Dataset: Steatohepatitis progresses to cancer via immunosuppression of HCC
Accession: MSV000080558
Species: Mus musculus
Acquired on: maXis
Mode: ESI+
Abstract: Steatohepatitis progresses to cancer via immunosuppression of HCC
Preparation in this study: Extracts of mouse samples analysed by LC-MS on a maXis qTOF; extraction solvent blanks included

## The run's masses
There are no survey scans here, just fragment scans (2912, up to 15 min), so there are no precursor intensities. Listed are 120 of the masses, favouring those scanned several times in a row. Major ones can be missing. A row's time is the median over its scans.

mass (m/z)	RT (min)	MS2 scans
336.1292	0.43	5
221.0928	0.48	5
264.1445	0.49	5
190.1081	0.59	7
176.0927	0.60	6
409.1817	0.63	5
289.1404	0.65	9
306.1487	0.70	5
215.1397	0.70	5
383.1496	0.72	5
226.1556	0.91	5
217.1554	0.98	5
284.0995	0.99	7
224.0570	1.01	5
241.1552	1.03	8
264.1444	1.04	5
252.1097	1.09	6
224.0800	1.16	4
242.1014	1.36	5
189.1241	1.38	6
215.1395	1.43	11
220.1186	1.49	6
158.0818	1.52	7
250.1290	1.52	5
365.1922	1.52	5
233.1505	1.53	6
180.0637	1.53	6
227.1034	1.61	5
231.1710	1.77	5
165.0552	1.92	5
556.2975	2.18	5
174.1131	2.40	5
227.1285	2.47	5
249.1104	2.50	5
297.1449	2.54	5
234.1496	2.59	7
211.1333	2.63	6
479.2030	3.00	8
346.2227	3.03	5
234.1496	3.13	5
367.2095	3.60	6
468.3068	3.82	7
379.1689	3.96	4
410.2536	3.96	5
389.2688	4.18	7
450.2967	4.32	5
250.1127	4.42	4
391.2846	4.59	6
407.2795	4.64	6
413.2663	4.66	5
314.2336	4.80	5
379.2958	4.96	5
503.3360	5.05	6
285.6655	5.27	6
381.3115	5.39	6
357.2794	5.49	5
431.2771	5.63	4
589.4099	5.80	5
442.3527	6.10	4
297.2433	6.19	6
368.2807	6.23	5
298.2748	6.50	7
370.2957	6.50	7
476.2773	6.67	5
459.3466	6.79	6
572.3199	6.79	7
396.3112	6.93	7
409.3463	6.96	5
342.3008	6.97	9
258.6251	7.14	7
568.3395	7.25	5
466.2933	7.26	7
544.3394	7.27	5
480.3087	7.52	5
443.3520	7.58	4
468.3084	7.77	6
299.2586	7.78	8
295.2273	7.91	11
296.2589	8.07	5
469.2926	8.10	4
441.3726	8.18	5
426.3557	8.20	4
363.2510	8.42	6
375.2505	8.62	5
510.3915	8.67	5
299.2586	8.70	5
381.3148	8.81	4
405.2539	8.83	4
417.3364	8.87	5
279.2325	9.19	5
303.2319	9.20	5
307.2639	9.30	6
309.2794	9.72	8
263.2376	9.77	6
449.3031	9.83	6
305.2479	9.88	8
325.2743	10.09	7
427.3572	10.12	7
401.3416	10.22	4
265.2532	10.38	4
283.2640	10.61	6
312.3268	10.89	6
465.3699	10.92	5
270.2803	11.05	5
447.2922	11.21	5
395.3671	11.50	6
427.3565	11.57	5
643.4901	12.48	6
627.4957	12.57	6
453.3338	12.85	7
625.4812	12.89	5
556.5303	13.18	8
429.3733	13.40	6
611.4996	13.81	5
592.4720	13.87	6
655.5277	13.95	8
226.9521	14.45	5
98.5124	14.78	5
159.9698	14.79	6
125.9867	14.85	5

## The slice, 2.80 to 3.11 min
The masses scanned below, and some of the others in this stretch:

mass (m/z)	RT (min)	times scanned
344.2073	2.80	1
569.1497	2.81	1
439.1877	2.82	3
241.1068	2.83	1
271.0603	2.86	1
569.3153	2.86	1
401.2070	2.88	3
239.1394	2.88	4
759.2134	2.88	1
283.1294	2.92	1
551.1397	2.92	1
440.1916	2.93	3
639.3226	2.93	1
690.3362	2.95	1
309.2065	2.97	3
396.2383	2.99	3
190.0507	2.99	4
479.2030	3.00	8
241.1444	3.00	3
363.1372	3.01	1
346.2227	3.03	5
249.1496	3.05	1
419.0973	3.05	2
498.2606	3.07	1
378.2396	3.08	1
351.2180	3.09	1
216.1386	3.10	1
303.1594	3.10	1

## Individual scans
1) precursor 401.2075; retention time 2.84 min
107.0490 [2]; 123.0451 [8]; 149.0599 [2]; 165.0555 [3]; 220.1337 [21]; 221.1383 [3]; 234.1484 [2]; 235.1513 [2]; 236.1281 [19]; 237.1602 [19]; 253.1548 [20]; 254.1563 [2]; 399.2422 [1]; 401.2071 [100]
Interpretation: Likely formula C22H28N2O5 ([M+H]+, ion C22H29N2O5+). (p = 0.97).
Peaks: 107.0490 C7H7O+; 123.0451 C7H7O2+; 149.0599 C9H9O2+; 165.0555 C9H9O3+; 220.1337 C13H18NO2+; 234.1484 C14H20NO2+; 236.1281 C13H18NO3+; 237.1602 C13H21N2O2+; 253.1548 C13H21N2O3+; 401.2071 C22H29N2O5+ (precursor)
Candidates for C22H28N2O5 [M+H]+, with the chance of each: O=C(CCc1ccc(O)cc1)NCCCCNC(=O)CCc1ccc(O)c(O)c1 (in silico), p=0.22; other, p=0.78

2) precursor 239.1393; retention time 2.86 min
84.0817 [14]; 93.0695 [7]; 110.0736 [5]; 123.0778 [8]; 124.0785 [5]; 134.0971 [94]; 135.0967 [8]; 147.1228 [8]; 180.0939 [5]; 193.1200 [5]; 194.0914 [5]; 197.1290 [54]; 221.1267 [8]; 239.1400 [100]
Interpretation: Likely formula C12H18N2O3 ([M+H]+, ion C12H19N2O3+). (p = 0.80).
Peaks: 84.0817 C5H10N+; 93.0695 C7H9+; 123.0778 C3H11N2O3+; 134.0971 C9H12N+; 197.1290 C10H17N2O2+ (loss of C2H2O); 239.1400 C12H19N2O3+ (precursor)

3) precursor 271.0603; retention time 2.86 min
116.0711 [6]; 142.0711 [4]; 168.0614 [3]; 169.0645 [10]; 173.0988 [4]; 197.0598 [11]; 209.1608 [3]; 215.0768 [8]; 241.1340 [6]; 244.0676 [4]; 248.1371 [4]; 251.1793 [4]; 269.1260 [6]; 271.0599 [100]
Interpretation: The ion is C15H11O5+.

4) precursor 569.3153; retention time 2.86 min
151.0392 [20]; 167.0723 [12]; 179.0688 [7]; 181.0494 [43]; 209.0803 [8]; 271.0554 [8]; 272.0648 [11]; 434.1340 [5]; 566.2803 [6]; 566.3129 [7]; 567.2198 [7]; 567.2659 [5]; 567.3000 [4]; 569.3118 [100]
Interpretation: Likely dodecaethylene glycol, OCCOCCOCCOCCOCCOCCOCCOCCOCCOCCOCCOCCO (C24H50O13, [M+Na]+). This ion alone may not settle the call. (p = 0.74).
Peaks: 151.0392 C8H7O3+; 181.0494 C9H9O4+; 569.3118 C24H50NaO13+ (precursor)

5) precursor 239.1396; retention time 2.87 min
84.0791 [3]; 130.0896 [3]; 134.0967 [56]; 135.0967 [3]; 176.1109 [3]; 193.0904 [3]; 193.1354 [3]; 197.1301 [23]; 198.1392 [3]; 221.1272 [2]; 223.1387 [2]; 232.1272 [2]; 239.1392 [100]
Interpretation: Likely formula C12H18N2O3 ([M+H]+, ion C12H19N2O3+). This scan alone may not settle the call. (p = 0.75).
Peaks: 134.0967 C9H12N+; 197.1301 C10H17N2O2+ (loss of C2H2O); 221.1272 C12H17N2O2+ (loss of H2O); 239.1392 C12H19N2O3+ (precursor)

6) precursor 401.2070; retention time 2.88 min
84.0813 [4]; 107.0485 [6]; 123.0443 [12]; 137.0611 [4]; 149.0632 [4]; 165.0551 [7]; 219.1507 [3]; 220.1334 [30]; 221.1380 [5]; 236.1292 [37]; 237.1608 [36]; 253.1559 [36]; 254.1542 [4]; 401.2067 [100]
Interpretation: Likely formula C22H28N2O5 ([M+H]+, ion C22H29N2O5+). (p = 0.97).
Peaks: 84.0813 C5H10N+; 107.0485 C7H7O+; 123.0443 C7H7O2+; 137.0611 C8H9O2+; 165.0551 C9H9O3+; 219.1507 C13H19N2O+; 220.1334 C13H18NO2+; 236.1292 C13H18NO3+; 237.1608 C13H21N2O2+; 253.1559 C13H21N2O3+; 254.1542 C17H20NO+; 401.2067 C22H29N2O5+ (precursor)
Candidates for C22H28N2O5 [M+H]+, with the chance of each: O=C(CCc1ccc(O)cc1)NCCCCNC(=O)CCc1ccc(O)c(O)c1 (in silico), p=0.22; other, p=0.78

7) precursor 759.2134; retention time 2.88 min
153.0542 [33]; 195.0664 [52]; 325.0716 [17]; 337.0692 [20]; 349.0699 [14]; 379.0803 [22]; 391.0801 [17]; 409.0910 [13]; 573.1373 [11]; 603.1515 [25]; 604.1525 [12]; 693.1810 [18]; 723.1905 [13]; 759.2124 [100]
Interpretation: Tentative composition C36H39O18+. (p = 0.58).
Peaks: 153.0542 C8H9O3+; 195.0664 C10H11O4+; 325.0716 C18H13O6+; 337.0692 C19H13O6+; 349.0699 C20H13O6+; 379.0803 C21H15O7+; 391.0801 C22H15O7+; 409.0910 C22H17O8+; 693.1810 C35H33O15+; 723.1905 C36H35O16+ (loss of 2 H2O); 759.2124 C36H39O18+ (precursor)

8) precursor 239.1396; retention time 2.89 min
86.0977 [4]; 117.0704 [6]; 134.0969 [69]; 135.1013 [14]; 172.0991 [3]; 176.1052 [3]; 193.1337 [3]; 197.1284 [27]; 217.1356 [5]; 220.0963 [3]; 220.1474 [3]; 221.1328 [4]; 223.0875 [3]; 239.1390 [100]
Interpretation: Likely formula C12H18N2O3 ([M+H]+, ion C12H19N2O3+). (p = 0.94). Class: Carboxylic acids and derivatives.
Peaks: 86.0977 C5H12N+; 117.0704 C9H9+; 134.0969 C9H12N+; 193.1337 C11H17N2O+ (loss of CH2O2); 197.1284 C10H17N2O2+ (loss of C2H2O); 239.1390 C12H19N2O3+ (precursor)
Candidates for C12H18N2O3 [M+H]+, with the chance of each: CC(=O)NC(CCCCn1cccc1)C(=O)O (in silico), p=0.13; CC(=O)c1cccn1CCCCC(N)C(=O)O (in silico), p=0.06; other, p=0.81

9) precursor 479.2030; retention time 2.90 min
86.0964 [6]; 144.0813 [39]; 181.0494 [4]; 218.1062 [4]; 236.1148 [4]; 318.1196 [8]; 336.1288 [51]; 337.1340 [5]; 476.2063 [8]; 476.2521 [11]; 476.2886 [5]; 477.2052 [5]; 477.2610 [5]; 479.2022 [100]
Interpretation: Fragments with one fitting formula: 144.0813 C10H10N+, 86.0964 C5H12N+.

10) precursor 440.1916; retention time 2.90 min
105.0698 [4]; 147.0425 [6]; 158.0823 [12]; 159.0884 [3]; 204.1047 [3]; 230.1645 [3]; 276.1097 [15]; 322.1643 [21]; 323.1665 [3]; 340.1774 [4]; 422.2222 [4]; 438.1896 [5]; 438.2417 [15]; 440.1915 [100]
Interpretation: Fragments with one fitting formula: 105.0698 C8H9+.

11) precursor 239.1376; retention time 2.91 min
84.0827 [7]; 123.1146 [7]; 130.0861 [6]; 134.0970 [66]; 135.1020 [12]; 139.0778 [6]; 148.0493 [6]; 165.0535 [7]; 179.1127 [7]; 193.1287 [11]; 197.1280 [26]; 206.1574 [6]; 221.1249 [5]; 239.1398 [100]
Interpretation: Likely formula C12H18N2O3 ([M+H]+, ion C12H19N2O3+). This scan alone may not settle the call. (p = 0.93).
Peaks: 130.0861 C6H12NO2+; 134.0970 C9H12N+; 197.1280 C10H17N2O2+ (loss of C2H2O); 239.1398 C12H19N2O3+ (precursor)
Candidates for C12H18N2O3 [M+H]+, with the chance of each: CC(=O)NC(CCCCn1cccc1)C(=O)O (in silico), p=0.12; CC(=O)c1cccn1CCCCC(N)C(=O)O (in silico), p=0.05; other, p=0.83

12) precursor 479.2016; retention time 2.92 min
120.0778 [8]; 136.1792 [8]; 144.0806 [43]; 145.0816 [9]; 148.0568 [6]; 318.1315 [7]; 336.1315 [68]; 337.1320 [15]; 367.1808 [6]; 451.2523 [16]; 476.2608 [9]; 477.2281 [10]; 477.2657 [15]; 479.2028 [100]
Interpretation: Fragments with one fitting formula: 144.0806 C10H10N+.

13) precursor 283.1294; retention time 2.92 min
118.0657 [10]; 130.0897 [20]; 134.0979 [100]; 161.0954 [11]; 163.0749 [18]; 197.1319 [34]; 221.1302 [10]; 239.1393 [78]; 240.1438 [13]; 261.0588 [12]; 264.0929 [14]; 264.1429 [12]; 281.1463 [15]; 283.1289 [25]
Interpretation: Tentative composition C13H19N2O5+. This scan alone may not settle the call.

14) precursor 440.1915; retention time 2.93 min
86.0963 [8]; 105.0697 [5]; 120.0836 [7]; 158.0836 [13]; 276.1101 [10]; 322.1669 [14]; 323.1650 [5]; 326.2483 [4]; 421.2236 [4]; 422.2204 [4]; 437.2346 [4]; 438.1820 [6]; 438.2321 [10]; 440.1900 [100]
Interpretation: Fragments with one fitting formula: 105.0697 C8H9+, 86.0963 C5H12N+.

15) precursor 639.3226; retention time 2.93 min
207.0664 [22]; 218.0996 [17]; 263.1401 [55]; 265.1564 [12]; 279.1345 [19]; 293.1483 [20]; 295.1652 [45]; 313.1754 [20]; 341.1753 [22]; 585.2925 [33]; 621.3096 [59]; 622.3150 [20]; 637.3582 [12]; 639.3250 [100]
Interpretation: Precursor loses H2O to 621.3096, 3 H2O to 585.2925.

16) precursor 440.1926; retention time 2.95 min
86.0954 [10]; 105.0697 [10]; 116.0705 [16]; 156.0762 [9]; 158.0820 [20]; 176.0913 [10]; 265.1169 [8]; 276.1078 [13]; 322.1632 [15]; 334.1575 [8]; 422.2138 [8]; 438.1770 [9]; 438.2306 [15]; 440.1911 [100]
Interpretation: Fragments with one fitting formula: 158.0820 C7H12NO3+, 116.0705 C5H10NO2+, 105.0697 C8H9+, 86.0954 C5H12N+.

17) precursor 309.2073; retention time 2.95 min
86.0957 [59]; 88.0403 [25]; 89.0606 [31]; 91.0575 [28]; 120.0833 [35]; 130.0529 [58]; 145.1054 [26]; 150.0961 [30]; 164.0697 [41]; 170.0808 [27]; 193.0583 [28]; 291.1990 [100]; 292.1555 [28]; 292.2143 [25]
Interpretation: Fragments with one fitting formula: 89.0606 C4H9O2+, 88.0403 C3H6NO2+, 86.0957 C5H12N+.

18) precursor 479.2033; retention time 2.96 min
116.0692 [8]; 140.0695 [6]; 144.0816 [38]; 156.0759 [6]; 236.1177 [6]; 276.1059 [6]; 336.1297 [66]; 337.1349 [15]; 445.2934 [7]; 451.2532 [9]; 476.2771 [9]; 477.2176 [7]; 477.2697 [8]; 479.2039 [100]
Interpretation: Fragments with one fitting formula: 144.0816 C10H10N+.

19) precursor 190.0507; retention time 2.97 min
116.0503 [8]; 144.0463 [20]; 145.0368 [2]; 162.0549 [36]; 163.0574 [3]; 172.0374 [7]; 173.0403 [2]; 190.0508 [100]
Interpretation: [M+H]+ of C10H7NO3; best candidate, uncertain: Kynurenic acid, O=C(O)c1cc(=O)c2ccccc2[nH]1. This scan alone may not settle the call. (p = 0.52).
Peaks: 116.0503 C8H6N+ (loss of C2H2O3); 162.0549 C9H8NO2+ (loss of CO); 190.0508 C10H8NO3+ (precursor)
Candidates for C10H7NO3 [M+H]+, with the chance of each: Kynurenic acid, O=C(O)c1cc(=O)c2ccccc2[nH]1, p=0.52; 8-hydroxy-2-quinolinecarboxylic acid, O=C(O)c1ccc2cccc(O)c2n1, p=0.10; other, p=0.38

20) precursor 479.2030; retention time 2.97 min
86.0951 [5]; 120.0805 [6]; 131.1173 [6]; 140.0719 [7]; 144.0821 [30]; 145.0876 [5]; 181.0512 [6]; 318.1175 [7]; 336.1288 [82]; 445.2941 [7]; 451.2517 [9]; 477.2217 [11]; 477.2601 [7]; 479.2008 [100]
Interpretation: Fragments with one fitting formula: 144.0821 C10H10N+, 140.0719 C7H10NO2+, 120.0805 C8H10N+.

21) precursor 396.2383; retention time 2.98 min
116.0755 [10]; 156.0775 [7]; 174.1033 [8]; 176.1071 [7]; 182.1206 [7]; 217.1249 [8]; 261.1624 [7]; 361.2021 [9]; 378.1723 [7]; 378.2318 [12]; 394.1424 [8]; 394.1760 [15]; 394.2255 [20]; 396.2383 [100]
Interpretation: Precursor loses H2O + NH3 to 361.2021.

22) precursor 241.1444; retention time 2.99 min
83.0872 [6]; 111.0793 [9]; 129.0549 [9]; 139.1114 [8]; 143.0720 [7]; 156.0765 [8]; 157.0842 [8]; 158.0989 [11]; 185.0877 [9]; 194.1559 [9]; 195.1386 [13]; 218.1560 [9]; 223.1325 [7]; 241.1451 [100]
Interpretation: Tentative composition C13H21O4+.

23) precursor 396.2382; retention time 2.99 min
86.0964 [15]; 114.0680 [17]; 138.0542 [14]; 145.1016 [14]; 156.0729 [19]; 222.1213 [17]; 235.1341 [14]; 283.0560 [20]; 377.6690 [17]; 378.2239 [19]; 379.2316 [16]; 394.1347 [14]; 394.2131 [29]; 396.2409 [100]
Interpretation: Tentative composition C21H34NO6+.

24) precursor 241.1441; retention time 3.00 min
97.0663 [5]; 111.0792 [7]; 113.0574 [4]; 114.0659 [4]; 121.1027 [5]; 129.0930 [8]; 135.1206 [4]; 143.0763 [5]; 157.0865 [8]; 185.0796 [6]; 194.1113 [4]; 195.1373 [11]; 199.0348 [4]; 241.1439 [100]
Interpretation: The ion is C13H21O4+. This scan alone may not settle the call.

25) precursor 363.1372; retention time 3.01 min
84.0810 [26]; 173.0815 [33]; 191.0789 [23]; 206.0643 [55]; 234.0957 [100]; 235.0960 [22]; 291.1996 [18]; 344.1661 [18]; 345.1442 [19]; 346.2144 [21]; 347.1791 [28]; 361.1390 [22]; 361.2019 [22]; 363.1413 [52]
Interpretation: Precursor loses C5H7NO3 to 234.0957. Fragments with one fitting formula: 84.0810 C5H10N+.

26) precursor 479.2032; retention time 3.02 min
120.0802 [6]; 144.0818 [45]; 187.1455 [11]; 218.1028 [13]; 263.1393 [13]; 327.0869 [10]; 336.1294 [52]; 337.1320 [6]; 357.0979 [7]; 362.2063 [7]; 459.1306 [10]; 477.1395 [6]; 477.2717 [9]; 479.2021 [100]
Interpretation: Candidate ion formulas, none certain: C24H32KN4O4+, score 0.59. If right, neutral C24H32N4O4, [M+K]+. Assuming C24H32KN4O4+: fragment formulas: 362.2063 C19H28N3O4+, 357.0979 C15H18KN4O4+, 327.0869 C14H16KN4O3+, 187.1455 C9H19N2O2+, 144.0818 C10H10N+, 120.0802 C8H10N+.

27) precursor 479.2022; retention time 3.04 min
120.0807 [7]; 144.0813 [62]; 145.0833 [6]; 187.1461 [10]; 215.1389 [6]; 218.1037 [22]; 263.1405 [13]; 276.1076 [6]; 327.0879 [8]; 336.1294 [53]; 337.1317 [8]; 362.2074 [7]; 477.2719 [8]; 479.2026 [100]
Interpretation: Fragments with one fitting formula: 144.0813 C10H10N+, 120.0807 C8H10N+.

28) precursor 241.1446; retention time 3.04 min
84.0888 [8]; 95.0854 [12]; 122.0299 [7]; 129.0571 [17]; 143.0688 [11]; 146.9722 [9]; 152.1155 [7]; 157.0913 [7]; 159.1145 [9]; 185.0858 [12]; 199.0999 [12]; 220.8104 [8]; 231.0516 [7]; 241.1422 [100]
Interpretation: Tentative composition C13H21O4+. This scan alone may not settle the call.

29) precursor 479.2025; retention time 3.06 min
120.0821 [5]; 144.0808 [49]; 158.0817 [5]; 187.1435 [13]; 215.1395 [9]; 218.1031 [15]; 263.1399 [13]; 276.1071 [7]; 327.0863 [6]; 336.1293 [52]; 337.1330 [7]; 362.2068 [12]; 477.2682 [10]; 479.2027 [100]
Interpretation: Fragments with one fitting formula: 144.0808 C10H10N+, 120.0821 C8H10N+. Candidate ion formulas, none certain: C23H31N2O9+, score 0.09.

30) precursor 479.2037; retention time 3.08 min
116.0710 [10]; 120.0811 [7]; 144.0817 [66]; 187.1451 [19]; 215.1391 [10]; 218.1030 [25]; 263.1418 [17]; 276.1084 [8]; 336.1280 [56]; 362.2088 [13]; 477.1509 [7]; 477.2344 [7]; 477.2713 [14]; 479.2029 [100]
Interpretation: Fragments with one fitting formula: 144.0817 C10H10N+, 120.0811 C8H10N+, 116.0710 C5H10NO2+.

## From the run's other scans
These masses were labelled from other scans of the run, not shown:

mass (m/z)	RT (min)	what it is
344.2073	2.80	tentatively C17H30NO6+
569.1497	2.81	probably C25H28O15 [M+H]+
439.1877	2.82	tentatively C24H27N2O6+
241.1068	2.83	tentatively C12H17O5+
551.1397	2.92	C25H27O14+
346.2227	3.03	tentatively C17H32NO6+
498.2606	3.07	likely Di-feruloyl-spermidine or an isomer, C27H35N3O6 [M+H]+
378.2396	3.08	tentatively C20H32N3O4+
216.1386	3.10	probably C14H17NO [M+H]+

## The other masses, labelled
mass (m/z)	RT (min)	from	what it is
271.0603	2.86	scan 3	probably C15H11O5+
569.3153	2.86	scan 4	likely dodecaethylene glycol, C24H50O13 [M+Na]+, usually a lab contaminant
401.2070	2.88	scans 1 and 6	probably C22H28N2O5 [M+H]+
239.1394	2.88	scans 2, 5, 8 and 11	probably C12H18N2O3 [M+H]+
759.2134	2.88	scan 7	tentatively C36H39O18+
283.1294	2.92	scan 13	tentatively C13H19N2O5+
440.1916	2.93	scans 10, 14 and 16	unlabelled
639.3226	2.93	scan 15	unlabelled
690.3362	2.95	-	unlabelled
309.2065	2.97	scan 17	unlabelled
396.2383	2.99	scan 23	tentatively C21H34NO6+
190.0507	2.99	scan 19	tentatively Kynurenic acid, C10H7NO3 [M+H]+
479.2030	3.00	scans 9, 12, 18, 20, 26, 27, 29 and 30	unlabelled
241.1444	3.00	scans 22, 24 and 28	tentatively C13H21O4+
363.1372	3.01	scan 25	unlabelled
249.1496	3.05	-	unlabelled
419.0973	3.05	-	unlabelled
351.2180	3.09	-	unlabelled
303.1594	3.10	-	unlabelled